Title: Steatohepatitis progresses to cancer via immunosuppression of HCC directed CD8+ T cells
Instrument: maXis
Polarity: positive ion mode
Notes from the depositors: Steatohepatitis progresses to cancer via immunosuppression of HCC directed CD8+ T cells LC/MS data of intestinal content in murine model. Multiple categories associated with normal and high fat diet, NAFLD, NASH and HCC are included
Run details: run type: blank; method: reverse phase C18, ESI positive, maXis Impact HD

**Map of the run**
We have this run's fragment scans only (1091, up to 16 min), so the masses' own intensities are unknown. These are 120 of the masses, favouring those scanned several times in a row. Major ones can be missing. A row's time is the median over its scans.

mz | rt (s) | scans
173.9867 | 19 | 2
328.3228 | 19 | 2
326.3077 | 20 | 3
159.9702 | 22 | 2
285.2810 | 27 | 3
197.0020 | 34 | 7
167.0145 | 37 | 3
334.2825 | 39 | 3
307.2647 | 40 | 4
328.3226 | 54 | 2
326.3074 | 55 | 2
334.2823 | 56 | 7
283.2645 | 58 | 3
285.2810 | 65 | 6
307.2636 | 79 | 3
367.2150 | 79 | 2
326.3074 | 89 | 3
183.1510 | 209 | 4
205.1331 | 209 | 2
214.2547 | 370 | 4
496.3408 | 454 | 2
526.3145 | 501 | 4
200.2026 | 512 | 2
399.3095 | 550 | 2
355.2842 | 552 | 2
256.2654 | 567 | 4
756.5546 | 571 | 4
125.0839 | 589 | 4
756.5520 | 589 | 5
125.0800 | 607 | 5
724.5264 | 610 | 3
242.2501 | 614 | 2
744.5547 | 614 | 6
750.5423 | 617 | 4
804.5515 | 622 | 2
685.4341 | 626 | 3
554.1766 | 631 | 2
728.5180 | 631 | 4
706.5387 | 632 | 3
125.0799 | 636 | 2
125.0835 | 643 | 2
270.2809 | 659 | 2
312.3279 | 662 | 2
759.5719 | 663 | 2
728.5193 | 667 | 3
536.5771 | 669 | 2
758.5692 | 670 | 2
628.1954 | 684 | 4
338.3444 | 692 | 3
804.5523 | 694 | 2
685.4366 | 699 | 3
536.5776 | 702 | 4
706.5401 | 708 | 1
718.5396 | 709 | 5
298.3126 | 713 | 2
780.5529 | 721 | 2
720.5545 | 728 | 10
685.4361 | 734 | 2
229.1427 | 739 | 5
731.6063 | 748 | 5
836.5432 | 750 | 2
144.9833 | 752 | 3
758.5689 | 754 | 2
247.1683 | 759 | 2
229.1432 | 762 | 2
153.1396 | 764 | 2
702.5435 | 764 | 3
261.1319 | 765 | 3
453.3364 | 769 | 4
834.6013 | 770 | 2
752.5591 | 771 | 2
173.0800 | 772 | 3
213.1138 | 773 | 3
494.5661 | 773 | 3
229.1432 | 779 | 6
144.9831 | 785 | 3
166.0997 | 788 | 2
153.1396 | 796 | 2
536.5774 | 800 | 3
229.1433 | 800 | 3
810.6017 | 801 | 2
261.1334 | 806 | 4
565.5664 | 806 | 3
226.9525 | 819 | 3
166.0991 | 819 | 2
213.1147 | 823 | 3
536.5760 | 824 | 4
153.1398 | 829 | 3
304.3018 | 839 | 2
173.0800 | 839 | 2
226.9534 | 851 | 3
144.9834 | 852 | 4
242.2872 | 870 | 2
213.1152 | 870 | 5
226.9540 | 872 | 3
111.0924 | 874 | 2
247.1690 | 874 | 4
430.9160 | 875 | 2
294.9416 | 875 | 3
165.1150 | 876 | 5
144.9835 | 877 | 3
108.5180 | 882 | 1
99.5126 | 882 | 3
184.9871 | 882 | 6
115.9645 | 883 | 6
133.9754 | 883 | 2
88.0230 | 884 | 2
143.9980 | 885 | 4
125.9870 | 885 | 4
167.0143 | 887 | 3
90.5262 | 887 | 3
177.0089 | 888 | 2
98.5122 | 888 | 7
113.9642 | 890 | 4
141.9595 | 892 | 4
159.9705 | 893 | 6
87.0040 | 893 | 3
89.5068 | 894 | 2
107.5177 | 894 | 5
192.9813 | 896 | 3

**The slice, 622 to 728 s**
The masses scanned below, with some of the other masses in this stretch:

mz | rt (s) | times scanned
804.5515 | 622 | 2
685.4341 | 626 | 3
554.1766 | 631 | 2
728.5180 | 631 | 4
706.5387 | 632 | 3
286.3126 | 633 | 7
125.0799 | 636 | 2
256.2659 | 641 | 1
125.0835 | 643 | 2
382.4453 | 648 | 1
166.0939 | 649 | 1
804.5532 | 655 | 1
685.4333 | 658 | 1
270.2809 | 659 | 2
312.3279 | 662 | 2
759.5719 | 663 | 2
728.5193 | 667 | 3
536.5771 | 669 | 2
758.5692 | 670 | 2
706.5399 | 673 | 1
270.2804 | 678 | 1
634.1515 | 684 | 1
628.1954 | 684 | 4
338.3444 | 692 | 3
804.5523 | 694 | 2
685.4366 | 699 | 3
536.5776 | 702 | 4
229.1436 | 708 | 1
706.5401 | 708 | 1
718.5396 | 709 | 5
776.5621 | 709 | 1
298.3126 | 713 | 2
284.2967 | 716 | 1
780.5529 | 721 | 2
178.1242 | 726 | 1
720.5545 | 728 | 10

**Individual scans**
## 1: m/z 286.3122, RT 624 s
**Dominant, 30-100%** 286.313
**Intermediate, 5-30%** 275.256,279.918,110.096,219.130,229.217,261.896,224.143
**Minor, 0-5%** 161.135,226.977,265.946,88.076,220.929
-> Ion formula C18H40NO+; adduct and structure open. This scan alone may not settle the call.

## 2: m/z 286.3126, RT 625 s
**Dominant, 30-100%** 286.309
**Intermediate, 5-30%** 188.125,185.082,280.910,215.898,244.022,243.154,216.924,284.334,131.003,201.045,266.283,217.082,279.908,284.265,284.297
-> Ion formula probably C18H40NO+. This scan alone may not settle the call.

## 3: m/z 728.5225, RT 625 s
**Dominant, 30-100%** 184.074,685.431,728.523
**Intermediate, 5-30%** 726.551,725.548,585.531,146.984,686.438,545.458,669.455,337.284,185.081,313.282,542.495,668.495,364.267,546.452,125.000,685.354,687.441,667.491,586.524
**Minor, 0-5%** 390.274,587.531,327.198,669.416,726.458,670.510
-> Ion formula probably C38H76NNaO8P+.
Fragment ions: 728.523: C38H76NNaO8P+ precursor; 668.495: C36H72NNaO6P+ (loss of C2H4O2); 546.452: C32H61NNaO4+ (loss of C6H15O4P); 146.984: C4H4O4P+

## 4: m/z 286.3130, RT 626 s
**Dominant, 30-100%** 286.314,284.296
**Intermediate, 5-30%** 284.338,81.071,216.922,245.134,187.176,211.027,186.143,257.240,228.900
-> By mass alone: 81.071 C6H9+. Candidate ion formulas, none certain: C18H40NO+ 0.12. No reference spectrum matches.

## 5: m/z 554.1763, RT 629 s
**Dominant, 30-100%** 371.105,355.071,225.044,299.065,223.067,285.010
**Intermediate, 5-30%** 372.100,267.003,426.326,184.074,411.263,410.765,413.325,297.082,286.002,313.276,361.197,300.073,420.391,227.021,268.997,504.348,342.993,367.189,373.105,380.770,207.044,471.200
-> Likely siloxane background ion. This scan alone may not settle the call.

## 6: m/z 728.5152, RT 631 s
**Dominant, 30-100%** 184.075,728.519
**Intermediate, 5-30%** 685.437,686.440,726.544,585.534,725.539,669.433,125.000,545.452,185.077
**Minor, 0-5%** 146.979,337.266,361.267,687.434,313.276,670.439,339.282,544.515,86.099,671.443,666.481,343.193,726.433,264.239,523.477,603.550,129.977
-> Ion formula probably C38H76NNaO8P+. Likely class: Glycerophospholipids.
Fragment ions: 728.519: C38H76NNaO8P+ precursor; 585.534: C36H74O3P+ (loss of C2H2NNaO5)

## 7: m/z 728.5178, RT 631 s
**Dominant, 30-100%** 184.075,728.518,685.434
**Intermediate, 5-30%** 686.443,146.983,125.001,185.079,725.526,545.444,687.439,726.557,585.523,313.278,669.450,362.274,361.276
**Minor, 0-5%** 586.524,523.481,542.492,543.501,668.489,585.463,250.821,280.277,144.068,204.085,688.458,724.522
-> Ion formula probably C38H76NNaO8P+.
Fragment ions: 728.518: C38H76NNaO8P+ precursor; 669.450: C35H67NaO8P+ (loss of C3H9N); 585.523: C37H70NaO3+ (loss of CH6NO5P)

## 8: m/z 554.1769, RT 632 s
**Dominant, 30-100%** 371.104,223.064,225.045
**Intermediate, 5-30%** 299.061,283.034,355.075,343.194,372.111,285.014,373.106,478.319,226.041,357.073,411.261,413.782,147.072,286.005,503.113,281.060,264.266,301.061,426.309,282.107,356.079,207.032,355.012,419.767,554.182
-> Likely siloxane background ion.

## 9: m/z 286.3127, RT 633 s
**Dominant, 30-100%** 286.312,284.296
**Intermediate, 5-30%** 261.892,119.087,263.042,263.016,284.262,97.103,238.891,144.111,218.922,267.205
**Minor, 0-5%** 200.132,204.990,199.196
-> Ion formula probably C18H40NO+. This scan alone may not settle the call.

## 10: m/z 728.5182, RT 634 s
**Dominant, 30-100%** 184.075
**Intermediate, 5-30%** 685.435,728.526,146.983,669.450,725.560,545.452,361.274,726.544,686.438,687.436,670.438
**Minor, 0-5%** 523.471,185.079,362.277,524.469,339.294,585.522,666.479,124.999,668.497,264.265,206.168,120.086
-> Ion formula probably C38H76NNaO8P+.
Fragment ions: 728.526: C38H76NNaO8P+ precursor; 670.438: C34H66NNaO8P+ (loss of C4H10); 669.450: C35H67NaO8P+ (loss of C3H9N)

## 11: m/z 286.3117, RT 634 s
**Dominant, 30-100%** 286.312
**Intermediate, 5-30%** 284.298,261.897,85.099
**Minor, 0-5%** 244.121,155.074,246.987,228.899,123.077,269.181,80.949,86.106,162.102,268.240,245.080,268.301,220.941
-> Ion formula probably C18H40NO+. This scan alone may not settle the call.

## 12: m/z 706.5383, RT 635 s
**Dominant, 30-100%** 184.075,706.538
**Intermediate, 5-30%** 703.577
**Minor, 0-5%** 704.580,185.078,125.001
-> phosphatidylcholine; PC 30:0; C38H76NO8P; [M+H]+.

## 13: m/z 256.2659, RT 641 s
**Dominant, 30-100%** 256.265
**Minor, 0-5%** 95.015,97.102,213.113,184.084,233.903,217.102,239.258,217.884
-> Ion formula probably C16H34NO+. This scan alone may not settle the call.

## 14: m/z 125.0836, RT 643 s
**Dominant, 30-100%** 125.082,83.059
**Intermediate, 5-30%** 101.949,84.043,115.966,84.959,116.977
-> Ion formula probably C5H9N4+. This scan alone may not settle the call.

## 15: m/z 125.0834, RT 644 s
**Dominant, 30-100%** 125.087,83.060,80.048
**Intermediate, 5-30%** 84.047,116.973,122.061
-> Ion formula probably C5H9N4+. This scan alone may not settle the call.

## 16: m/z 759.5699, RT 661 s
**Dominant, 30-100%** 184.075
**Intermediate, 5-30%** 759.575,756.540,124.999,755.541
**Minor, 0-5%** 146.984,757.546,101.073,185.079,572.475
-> Probably PC 34:2, C42H80NO8P, as [M+H]+. What was isolated is the M+1 isotope of that ion.

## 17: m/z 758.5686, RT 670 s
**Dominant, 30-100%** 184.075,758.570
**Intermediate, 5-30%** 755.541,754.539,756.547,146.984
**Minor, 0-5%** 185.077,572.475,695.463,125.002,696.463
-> Tentatively the lipid PC 34:2 (C42H80NO8P, [M+H]+).
Fragment ions: 758.570: C42H81NO8P+ precursor; 146.984: C4H4O4P+

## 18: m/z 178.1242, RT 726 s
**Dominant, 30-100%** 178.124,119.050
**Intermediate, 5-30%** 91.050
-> Ion formula C11H16NO+; adduct and structure open.
Fragment ions: 178.124: C11H16NO+ precursor; 119.050: C8H7O+ (loss of C3H9N)

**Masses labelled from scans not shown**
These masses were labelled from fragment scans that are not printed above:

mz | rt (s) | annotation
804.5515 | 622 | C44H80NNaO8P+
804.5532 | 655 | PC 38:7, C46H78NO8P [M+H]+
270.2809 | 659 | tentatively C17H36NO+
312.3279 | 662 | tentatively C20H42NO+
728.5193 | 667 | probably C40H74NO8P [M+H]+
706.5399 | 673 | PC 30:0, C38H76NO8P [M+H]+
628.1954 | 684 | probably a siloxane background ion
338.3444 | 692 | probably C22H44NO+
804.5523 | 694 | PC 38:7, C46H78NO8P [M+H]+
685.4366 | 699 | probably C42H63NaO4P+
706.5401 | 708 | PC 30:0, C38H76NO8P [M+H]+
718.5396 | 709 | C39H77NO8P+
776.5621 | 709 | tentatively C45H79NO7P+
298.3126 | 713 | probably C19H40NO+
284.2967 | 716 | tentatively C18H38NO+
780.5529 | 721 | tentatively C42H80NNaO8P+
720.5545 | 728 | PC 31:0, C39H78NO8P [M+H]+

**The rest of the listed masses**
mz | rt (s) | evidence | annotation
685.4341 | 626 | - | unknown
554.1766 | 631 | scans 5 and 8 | probably a siloxane background ion
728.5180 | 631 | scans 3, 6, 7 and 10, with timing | probably [M+Na]+ of the molecule that gives 706.5387 (PC 30:0)
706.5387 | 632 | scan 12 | PC 30:0, C38H76NO8P [M+H]+
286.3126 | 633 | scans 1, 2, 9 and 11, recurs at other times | probably C18H40NO+ (perhaps background, or a peak's tail)
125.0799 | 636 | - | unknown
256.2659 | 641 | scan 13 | tentatively C16H34NO+
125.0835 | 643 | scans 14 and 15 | tentatively C5H9N4+
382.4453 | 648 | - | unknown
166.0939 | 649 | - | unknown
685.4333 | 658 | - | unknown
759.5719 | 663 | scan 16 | perhaps an isotope peak of C42H81NO8P+
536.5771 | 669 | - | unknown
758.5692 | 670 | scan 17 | tentatively PC 34:2, C42H80NO8P [M+H]+
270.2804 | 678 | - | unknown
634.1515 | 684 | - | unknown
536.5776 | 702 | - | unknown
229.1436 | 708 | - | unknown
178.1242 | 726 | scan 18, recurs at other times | C11H16NO+ (perhaps background, or a peak's tail)

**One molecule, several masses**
- At 632 s, 2 masses probably come from one molecule, PC 30:0 (C38H76NO8P): 706.5387 [M+H]+ and 728.5180 [M+Na]+.